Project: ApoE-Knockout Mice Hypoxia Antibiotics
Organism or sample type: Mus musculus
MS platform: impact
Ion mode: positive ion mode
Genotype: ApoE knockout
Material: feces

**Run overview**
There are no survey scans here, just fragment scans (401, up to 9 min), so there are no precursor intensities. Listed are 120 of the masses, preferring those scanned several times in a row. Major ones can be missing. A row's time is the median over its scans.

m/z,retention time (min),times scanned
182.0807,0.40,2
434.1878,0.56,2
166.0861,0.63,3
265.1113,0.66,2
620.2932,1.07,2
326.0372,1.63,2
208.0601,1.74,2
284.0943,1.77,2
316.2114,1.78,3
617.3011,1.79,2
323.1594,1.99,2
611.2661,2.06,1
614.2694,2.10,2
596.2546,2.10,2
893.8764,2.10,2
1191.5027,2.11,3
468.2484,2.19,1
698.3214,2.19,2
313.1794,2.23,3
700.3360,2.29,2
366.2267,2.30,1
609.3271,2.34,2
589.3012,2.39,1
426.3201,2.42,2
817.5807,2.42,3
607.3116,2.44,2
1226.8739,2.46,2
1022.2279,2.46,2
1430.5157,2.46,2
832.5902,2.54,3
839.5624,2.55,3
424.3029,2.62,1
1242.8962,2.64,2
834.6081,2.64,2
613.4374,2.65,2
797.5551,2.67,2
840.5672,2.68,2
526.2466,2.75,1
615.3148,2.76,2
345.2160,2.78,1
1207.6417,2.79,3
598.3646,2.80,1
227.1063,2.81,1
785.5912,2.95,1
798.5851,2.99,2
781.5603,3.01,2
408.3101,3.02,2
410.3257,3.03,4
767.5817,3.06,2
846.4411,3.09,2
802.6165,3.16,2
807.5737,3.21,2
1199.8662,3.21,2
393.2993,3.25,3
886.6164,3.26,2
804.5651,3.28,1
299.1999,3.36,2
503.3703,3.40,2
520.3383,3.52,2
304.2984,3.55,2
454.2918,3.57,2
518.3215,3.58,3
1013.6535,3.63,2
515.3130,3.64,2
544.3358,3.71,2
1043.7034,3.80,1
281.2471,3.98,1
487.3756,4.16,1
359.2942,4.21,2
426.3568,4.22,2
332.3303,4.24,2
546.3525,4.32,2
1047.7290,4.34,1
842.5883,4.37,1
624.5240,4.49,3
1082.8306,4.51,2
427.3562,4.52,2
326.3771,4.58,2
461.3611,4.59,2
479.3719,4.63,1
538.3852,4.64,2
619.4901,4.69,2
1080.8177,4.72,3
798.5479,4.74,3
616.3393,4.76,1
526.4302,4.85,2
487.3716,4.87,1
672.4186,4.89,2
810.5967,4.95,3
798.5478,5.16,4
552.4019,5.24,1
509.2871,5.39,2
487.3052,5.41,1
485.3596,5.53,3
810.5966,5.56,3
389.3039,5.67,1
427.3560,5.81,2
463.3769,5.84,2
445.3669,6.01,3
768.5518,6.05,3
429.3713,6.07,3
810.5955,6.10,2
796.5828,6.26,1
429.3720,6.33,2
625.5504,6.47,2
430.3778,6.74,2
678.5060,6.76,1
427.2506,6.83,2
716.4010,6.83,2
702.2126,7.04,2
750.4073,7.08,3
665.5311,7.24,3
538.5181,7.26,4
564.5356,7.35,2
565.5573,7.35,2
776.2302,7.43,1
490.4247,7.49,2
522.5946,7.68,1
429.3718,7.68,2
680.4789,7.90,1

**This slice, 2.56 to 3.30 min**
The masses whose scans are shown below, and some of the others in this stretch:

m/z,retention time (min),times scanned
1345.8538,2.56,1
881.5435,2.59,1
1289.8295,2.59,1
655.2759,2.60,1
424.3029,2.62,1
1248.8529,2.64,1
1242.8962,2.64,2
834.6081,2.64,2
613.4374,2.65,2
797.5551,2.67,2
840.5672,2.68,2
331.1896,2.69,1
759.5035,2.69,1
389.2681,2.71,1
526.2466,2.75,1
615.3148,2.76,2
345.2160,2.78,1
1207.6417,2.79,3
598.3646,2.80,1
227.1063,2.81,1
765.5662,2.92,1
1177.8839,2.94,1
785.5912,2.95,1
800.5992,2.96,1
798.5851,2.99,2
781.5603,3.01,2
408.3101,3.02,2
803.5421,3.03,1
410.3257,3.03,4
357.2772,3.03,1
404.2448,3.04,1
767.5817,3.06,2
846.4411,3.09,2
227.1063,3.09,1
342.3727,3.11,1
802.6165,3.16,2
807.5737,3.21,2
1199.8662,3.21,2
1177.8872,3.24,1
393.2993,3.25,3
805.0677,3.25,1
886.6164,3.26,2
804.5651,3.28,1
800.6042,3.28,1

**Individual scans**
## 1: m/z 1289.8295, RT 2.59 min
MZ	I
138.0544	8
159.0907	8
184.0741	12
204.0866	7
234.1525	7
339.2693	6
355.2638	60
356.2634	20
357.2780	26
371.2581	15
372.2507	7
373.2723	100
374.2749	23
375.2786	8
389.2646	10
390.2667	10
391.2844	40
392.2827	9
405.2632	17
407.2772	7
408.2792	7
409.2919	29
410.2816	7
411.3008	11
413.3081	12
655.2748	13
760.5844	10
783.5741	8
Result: Low-mass fragments fit 159.0907 C10H11N2+, 138.0544 C7H8NO2+.

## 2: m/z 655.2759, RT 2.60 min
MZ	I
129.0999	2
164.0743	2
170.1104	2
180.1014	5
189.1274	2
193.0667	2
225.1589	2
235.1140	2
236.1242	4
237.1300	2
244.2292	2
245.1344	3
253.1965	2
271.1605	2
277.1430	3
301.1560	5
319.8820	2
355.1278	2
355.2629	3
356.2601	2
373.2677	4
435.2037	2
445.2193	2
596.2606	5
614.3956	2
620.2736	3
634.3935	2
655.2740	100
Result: Ion formula probably C36H39N4O8+. This scan alone may not settle the call.

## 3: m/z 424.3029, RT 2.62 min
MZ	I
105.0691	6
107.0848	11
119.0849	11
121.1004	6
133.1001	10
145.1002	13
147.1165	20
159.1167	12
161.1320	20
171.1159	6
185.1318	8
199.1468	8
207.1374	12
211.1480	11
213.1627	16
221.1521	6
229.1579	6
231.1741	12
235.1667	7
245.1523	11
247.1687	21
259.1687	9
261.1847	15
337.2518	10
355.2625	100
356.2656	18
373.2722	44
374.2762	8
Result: Ion formula probably C24H42NO5+.

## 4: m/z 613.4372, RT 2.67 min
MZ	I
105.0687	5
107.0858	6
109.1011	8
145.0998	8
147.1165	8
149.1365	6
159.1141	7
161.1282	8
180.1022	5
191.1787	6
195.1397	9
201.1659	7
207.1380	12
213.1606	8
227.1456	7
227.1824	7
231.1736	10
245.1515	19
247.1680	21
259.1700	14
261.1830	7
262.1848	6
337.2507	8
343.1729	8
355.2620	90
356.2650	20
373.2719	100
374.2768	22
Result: Low-mass fragments fit 147.1165 C11H15+, 145.0998 C11H13+, 109.1011 C8H13+, 107.0858 C8H11+, 105.0687 C8H9+.

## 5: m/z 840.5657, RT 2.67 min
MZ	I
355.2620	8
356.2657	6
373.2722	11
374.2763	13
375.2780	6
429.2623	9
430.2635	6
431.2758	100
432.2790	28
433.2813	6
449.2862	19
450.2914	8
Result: The ion is C48H80NaO10+. What was isolated is the M+1 isotope of that ion.

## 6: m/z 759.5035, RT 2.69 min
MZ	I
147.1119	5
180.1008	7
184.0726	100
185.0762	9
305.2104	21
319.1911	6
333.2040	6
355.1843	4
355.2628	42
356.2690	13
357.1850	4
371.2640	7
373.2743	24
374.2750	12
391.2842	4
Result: Low-mass fragments fit 147.1119 C6H15N2O2+. Formula candidates: C36H77N2O10P2+ 0.12.

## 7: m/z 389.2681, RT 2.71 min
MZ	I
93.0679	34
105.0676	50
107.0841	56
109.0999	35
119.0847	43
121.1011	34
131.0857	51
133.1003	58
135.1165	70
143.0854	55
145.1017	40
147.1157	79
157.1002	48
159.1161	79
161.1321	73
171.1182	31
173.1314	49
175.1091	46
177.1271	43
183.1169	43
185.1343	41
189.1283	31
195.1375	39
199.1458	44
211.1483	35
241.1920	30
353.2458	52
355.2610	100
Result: The ion is C24H37O4+.
Fragment ions: 107.0841: C8H11+; 109.0999: C8H13+; 119.0847: C9H11+; 121.1011: C9H13+; 131.0857: C10H11+; 133.1003: C10H13+; 135.1165: C10H15+; 143.0854: C11H11+; 147.1157: C11H15+; 157.1002: C12H13+; 159.1161: C12H15+; 161.1321: C12H17+; 173.1314: C13H17+; 177.1271: C12H17O+; 183.1169: C14H15+; 195.1375: C12H19O2+; 211.1483: C16H19+; 353.2458: C24H33O2+ loss of 2 H2O

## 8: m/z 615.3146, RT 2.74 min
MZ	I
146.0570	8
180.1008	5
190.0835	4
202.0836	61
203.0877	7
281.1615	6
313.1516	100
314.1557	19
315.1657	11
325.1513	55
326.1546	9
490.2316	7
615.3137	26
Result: Likely Urobilinogen, CCC1=C(C)C(Cc2[nH]c(Cc3[nH]c(CC4NC(=O)C(C)=C4CC)c(C)c3CCC(=O)O)c(CCC(=O)O)c2C)NC1=O (C33H44N4O6, [M+Na]+). Likely class: Tetrapyrroles and derivatives.
Fragment ions: 146.0570: C7H9NNaO+; 180.1008: C10H14NO2+; 190.0835: C9H13NNaO2+; 202.0836: C10H13NNaO2+; 281.1615: C16H22N2NaO+; 313.1516: C16H22N2NaO3+; 325.1513: C17H22N2NaO3+; 615.3137: C33H44N4NaO6+ precursor
Possible structures for C33H44N4O6 [M+Na]+ (probability): Urobilinogen, CCC1=C(C)C(Cc2[nH]c(Cc3[nH]c(CC4NC(=O)C(C)=C4CC)c(C)c3CCC(=O)O)c(CCC(=O)O)c2C)NC1=O (71%); CCC1=C(C)C(Cc2[nH]c(Cc3[nH]c(CC4NC(=O)C(CC)=C4C)c(C)c3CCC(=O)O)c(CCC(=O)O)c2C)NC1=O (8%); something else (21%)

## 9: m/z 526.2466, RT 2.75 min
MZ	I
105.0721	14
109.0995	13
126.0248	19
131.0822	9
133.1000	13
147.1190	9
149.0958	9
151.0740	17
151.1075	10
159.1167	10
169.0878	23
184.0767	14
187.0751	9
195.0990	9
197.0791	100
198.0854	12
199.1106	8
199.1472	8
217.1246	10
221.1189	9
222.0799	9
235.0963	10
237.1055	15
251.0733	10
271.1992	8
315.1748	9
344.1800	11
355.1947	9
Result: Low-mass fragments fit 159.1167 C12H15+, 149.0958 C10H13O+, 133.1000 C10H13+.

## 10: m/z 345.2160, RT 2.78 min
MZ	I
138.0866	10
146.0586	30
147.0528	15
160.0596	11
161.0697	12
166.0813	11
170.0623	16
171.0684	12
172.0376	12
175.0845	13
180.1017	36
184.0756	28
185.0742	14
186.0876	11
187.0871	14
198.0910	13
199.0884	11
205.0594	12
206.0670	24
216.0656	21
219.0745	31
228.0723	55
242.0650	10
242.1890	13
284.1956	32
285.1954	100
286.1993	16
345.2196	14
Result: Likely formula C20H28N2O3 ([M+H]+, ion C20H29N2O3+). This scan alone may not settle the call.
Fragment ions: 146.0586: C9H8NO+; 161.0697: C9H9N2O+; 172.0376: C10H6NO2+; 180.1017: C10H14NO2+; 184.0756: C12H10NO+; 198.0910: C13H12NO+; 205.0594: C10H9N2O3+; 206.0670: C10H10N2O3+•; 216.0656: C12H10NO3+; 219.0745: C11H11N2O3+; 242.1890: C17H24N+; 285.1954: C18H25N2O+ loss of C2H4O2; 345.2196: C20H29N2O3+ precursor

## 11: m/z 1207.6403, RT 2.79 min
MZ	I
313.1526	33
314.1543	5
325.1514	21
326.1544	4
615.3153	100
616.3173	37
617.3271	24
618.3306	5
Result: Appears at about the same time as scan 8, and together they fit one molecule, C33H44N4O6, as [M+Na]+ there and [2M+Na]+ here. That would make the ion C66H88N8NaO12+.

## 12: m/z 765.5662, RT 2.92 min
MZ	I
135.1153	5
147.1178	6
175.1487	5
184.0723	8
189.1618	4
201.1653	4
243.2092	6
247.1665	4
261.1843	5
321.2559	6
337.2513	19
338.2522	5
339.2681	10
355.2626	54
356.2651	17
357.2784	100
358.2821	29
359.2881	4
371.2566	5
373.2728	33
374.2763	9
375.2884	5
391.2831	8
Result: Ion formula probably C48H77O7+.
Fragment ions: 135.1153: C10H15+; 243.2092: C18H27+; 261.1843: C17H25O2+; 321.2559: C24H33+; 337.2513: C24H33O+; 339.2681: C24H35O+; 355.2626: C24H35O2+; 357.2784: C24H37O2+; 371.2566: C24H35O3+; 373.2728: C24H37O3+; 375.2884: C24H39O3+; 391.2831: C24H39O4+

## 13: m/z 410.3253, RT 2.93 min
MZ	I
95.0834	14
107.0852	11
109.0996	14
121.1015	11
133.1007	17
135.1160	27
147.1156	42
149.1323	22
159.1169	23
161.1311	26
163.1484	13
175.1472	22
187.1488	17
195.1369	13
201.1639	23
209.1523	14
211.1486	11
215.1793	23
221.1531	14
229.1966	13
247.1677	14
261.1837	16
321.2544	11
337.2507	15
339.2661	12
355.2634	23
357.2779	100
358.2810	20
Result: Formula C24H40O4, ion [M+NH4]+. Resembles Deoxycholic acid (CC(CCC(=O)O)C1CCC2C3CCC4CC(O)CCC4(C)C3CC(O)C12C) but not peak for peak; possibly an isomer. The spectrum does not separate it from ChenoDeoxyCholic acid (CC(CCC(=O)O)C1CCC2C3C(O)CC4CC(O)CCC4(C)C3CCC12C).
Fragment ions: 107.0852: C8H11+; 121.1015: C9H13+; 133.1007: C10H13+; 135.1160: C10H15+; 147.1156: C11H15+; 149.1323: C11H17+; 159.1169: C12H15+; 161.1311: C12H17+; 163.1484: C12H19+; 175.1472: C13H19+; 195.1369: C12H19O2+; 201.1639: C15H21+; 209.1523: C13H21O2+; 215.1793: C16H23+; 221.1531: C14H21O2+; 357.2779: C24H37O2+ loss of 2 H2O + NH3

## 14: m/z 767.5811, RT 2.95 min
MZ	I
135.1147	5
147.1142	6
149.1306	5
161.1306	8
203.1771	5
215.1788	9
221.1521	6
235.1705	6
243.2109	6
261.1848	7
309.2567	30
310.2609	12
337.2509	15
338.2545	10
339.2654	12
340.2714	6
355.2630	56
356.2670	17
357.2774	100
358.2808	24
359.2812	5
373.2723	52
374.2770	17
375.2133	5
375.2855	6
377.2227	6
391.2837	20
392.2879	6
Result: [M+H]+ of C48H78O7; a weak lead is CC(CCC(=O)OC1CCC2(C)C(C1)CC(O)C1C2CCC2(C)C(C(C)CCC(=O)O)CCC12)C1CCC2C3C(O)CC4CC(O)CCC4(C)C3CCC12C or something close to it.
Fragment ions: 215.1788: C16H23+; 221.1521: C14H21O2+; 243.2109: C18H27+; 261.1848: C17H25O2+; 309.2567: C23H33+; 337.2509: C24H33O+; 339.2654: C24H35O+; 355.2630: C24H35O2+; 357.2774: C24H37O2+; 373.2723: C24H37O3+; 375.2133: C22H31O5+; 377.2227: C29H29+; 391.2837: C24H39O4+
Possible structures for C48H78O7 [M+H]+ (probability): CC(CCC(=O)OC1CCC2(C)C(CCC3C2CC(O)C2(C)C(C(C)CCC(=O)O)CCC32)C1)C1CCC2C3CCC4CC(O)CCC4(C)C3CC(O)C12C (10%); CC(CCC(=O)OC1CCC2(C)C(C1)CC(O)C1C2CCC2(C)C(C(C)CCC(=O)O)CCC12)C1CCC2C3C(O)CC4CC(O)CCC4(C)C3CCC12C (10%); CC(CCC(=O)O)C1CCC2C3C(O)CC4CC(OC(=O)CCC(C)C5CCC6C7CCC8CC(O)CCC8(C)C7CC(O)C56C)CCC4(C)C3CCC12C (4%); CC(CCC(=O)OC1CCC2(C)C(CCC3C2CC(O)C2(C)C(C(C)CCC(=O)O)CCC32)C1)C1CCC2C3C(O)CC4CC(O)CCC4(C)C3CCC12C (3%); something else (73%)

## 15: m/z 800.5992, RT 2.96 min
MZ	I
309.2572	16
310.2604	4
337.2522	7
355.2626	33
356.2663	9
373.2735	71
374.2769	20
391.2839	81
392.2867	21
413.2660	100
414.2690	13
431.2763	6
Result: Ion formula probably C48H82NO8+. Another ion of the same compound would help confirm this.
Fragment ions: 309.2572: C23H33+; 337.2522: C24H33O+; 355.2626: C24H35O2+; 373.2735: C24H37O3+; 391.2839: C24H39O4+; 413.2660: C26H37O4+; 431.2763: C26H39O5+

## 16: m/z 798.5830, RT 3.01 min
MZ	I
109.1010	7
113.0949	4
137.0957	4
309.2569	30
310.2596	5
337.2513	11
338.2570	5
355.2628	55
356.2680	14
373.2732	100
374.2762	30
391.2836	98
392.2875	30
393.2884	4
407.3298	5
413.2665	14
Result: Ion formula probably C48H80NO8+. Another ion of the same compound would help confirm this.
Fragment ions: 109.1010: C8H13+; 113.0949: C7H13O+; 137.0957: C9H13O+; 309.2569: C23H33+; 337.2513: C24H33O+; 355.2628: C24H35O2+; 373.2732: C24H37O3+; 391.2836: C24H39O4+; 407.3298: C29H43O+; 413.2665: C26H37O4+

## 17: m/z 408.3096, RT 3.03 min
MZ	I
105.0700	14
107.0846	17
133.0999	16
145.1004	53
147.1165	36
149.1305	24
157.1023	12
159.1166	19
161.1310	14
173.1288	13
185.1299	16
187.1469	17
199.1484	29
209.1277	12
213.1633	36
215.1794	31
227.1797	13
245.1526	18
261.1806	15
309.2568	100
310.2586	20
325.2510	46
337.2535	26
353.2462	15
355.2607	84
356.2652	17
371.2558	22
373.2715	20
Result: Tentatively 12-Ketolithocholic acid, CC(CCC(=O)O)C1CCC2C3CCC4CC(O)CCC4(C)C3CC(=O)C12C (C24H38O4, [M+NH4]+).
Fragment ions: 105.0700: C8H9+; 107.0846: C8H11+; 133.0999: C10H13+; 145.1004: C11H13+; 147.1165: C11H15+; 159.1166: C12H15+; 161.1310: C12H17+; 187.1469: C14H19+; 213.1633: C16H21+; 215.1794: C16H23+; 309.2568: C23H33+; 325.2510: C23H33O+; 355.2607: C24H35O2+ loss of 2 H2O + NH3; 373.2715: C24H37O3+ loss of H2O + NH3
Possible structures for C24H38O4 [M+NH4]+ (probability): 12-Ketolithocholic acid, CC(CCC(=O)O)C1CCC2C3CCC4CC(O)CCC4(C)C3CC(=O)C12C (55%); 7beta-Hydroxy-12-oxo-5beta-cholan-24-oic Acid, CC(CCC(=O)O)C1CCC2C3C(O)CC4CCCCC4(C)C3CC(=O)C12C (7%); 3a,7k-chenodeoxy-cholic-acid, CC(CCC(=O)O)C1CCC2C3C(=O)CC4CC(O)CCC4(C)C3CCC12C (6%); something else (32%)

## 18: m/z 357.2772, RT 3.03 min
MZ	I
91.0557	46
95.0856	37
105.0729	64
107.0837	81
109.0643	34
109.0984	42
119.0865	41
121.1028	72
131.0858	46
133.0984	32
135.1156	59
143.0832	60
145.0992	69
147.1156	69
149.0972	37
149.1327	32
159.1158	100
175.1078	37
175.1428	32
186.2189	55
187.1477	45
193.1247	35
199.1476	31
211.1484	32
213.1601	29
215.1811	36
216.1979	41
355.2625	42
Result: Elutes with scan 13, and together they fit one molecule, C24H40O4, as [M+NH4]+ there and [M+H-2H2O]+ here. That would make the ion C24H37O2+.

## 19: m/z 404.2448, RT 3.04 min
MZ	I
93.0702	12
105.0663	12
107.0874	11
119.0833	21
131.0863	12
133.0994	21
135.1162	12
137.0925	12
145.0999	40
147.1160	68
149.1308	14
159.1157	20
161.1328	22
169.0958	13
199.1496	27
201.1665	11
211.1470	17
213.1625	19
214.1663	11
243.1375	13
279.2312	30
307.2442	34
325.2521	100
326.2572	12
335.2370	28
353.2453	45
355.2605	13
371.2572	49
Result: The ion is C20H38NO5S+. This scan alone may not settle the call. Some main peaks are unassigned, so the spectrum may be mixed.

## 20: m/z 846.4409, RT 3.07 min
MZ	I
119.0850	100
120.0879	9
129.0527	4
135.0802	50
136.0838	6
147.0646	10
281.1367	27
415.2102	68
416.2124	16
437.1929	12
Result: Ion formula probably C48H64NO12+. Another ion of the same compound would help confirm this.
Fragment ions: 119.0850: C9H11+; 135.0802: C9H11O+; 147.0646: C6H11O4+; 281.1367: C15H21O5+; 415.2102: C24H31O6+; 437.1929: C26H29O6+

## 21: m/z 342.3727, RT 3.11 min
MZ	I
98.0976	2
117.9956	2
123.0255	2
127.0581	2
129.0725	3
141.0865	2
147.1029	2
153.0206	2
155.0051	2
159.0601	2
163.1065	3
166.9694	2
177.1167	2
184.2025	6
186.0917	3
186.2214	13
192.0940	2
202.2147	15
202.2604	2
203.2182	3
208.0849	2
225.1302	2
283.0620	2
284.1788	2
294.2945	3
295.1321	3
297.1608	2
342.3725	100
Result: Ion formula probably C22H48NO+.

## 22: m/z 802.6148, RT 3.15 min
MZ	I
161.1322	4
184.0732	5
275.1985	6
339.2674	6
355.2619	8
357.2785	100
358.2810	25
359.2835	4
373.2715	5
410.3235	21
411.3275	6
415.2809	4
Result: [2M+NH4]+ of C24H40O4; probably Deoxycholic acid, CC(CCC(=O)O)C1CCC2C3CCC4CC(O)CCC4(C)C3CC(O)C12C or a near isomer. Another ion of the same compound would help confirm this.
Fragment ions: 161.1322: C12H17+; 275.1985: C18H27O2+; 339.2674: C24H35O+; 355.2619: C24H35O2+; 357.2785: C24H37O2+; 373.2715: C24H37O3+; 410.3235: C24H44NO4+; 415.2809: C26H39O4+

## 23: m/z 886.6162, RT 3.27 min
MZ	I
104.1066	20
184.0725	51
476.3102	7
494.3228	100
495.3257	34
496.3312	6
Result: Ion formula probably C48H89NO11P+. This scan alone may not settle the call.
Fragment ions: 104.1066: C5H14NO+; 184.0725: C5H15NO4P+; 476.3102: C24H47NO6P+; 494.3228: C24H49NO7P+

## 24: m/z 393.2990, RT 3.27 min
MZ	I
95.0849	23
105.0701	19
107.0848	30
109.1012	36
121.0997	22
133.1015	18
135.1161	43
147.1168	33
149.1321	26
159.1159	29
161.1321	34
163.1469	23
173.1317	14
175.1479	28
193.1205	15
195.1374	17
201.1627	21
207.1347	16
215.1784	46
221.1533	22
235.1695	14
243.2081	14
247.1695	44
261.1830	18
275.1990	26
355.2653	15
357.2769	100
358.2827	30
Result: [M+H]+ of C24H40O4; a weak lead is Deoxycholic acid, CC(CCC(=O)O)C1CCC2C3CCC4CC(O)CCC4(C)C3CC(O)C12C or something close to it.
Fragment ions: 95.0849: C7H11+; 105.0701: C8H9+; 107.0848: C8H11+; 109.1012: C8H13+; 121.0997: C9H13+; 133.1015: C10H13+; 135.1161: C10H15+; 147.1168: C11H15+; 149.1321: C11H17+; 159.1159: C12H15+; 161.1321: C12H17+; 163.1469: C12H19+; 173.1317: C13H17+; 175.1479: C13H19+; 193.1205: C12H17O2+; 195.1374: C12H19O2+; 201.1627: C15H21+; 215.1784: C16H23+; 221.1533: C14H21O2+; 261.1830: C17H25O2+; 275.1990: C18H27O2+; 357.2769: C24H37O2+ loss of 2 H2O
Possible structures for C24H40O4 [M+H]+ (probability): Deoxycholic acid, CC(CCC(=O)O)C1CCC2C3CCC4CC(O)CCC4(C)C3CC(O)C12C (37%); Hyodeoxycholic acid, CC(CCC(=O)O)C1CCC2C3CC(O)C4CC(O)CCC4(C)C3CCC12C (11%); ChenoDeoxyCholic acid, CC(CCC(=O)O)C1CCC2C3C(O)CC4CC(O)CCC4(C)C3CCC12C (11%); CC(CCC(=O)O)C1CCC2C3CCC4CC(O)CCC4(C)C3C(O)CC12C (4%); something else (37%)

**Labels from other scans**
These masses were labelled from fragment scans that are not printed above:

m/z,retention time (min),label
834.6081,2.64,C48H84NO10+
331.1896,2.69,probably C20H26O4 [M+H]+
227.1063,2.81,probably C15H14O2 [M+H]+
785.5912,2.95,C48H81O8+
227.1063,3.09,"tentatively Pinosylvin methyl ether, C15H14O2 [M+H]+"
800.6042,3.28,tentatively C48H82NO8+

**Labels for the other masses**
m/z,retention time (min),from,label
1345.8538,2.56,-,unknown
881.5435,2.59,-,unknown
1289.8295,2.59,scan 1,unknown
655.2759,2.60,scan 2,tentatively C36H39N4O8+
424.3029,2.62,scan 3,tentatively C24H42NO5+
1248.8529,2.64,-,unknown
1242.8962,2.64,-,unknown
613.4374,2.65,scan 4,unknown
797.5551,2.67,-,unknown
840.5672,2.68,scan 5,perhaps an isotope peak of C48H80NaO10+
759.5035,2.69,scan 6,unknown
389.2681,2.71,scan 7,C24H37O4+
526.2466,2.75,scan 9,unknown
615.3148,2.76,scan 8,"likely Urobilinogen, C33H44N4O6 [M+Na]+"
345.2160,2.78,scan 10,probably C20H28N2O3 [M+H]+
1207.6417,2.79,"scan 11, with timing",probably [2M+Na]+ of the molecule that gives 615.3148 (likely Urobilinogen)
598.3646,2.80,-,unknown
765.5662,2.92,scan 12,tentatively C48H77O7+
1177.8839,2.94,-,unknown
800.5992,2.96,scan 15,tentatively C48H82NO8+
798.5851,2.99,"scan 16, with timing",probably [2M+NH4]+ of the molecule that gives 408.3101 (tentatively 12-Ketolithocholic acid)
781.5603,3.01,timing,probably [2M+H]+ of the molecule that gives 408.3101 (tentatively 12-Ketolithocholic acid)
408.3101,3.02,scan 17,"tentatively 12-Ketolithocholic acid, C24H38O4 [M+NH4]+"
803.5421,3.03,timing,probably [2M+Na]+ of the molecule that gives 408.3101 (tentatively 12-Ketolithocholic acid)
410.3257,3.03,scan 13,"tentatively Deoxycholic acid or an isomer, C24H40O4 [M+NH4]+"
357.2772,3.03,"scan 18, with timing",probably [M+H-2H2O]+ of the molecule that gives 410.3257 (tentatively Deoxycholic acid or an isomer)
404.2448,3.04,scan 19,probably C20H38NO5S+ (the spectrum may be mixed)
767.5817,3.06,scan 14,"tentatively CC(CCC(=O)OC1CCC2(C)C(C1)CC(O)C1C2CCC2(C)C(C(C)CCC(=O)O)CCC12)C1CCC2C3C(O)CC4CC(O)CCC4(C)C3CCC12C or an isomer, C48H78O7 [M+H]+"
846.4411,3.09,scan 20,tentatively C48H64NO12+
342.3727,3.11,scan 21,tentatively C22H48NO+
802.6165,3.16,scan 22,"likely Deoxycholic acid or an isomer, C24H40O4 [2M+NH4]+"
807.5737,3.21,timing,probably [2M+Na]+ of the molecule that gives 802.6165 (likely Deoxycholic acid or an isomer)
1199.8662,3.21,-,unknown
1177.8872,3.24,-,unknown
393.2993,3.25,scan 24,"tentatively Deoxycholic acid or an isomer, C24H40O4 [M+H]+"
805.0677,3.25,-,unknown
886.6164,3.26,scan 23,tentatively C48H89NO11P+
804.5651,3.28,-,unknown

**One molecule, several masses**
- At 2.76 min, 2 masses probably come from one molecule, likely Urobilinogen (C33H44N4O6): 615.3148 [M+Na]+ and 1207.6417 [2M+Na]+.
- At 3.02 min, 4 masses probably come from one molecule, tentatively 12-Ketolithocholic acid (C24H38O4): 408.3101 [M+NH4]+, 781.5603 [2M+H]+, 803.5421 [2M+Na]+ and 798.5851 [2M+NH4]+.
- At 3.03 min, 2 masses probably come from one molecule, tentatively Deoxycholic acid or an isomer (C24H40O4): 410.3257 [M+NH4]+ and 357.2772 [M+H-2H2O]+.
- At 3.16 min, 2 masses probably come from one molecule, likely Deoxycholic acid or an isomer (C24H40O4): 802.6165 [2M+NH4]+ and 807.5737 [2M+Na]+.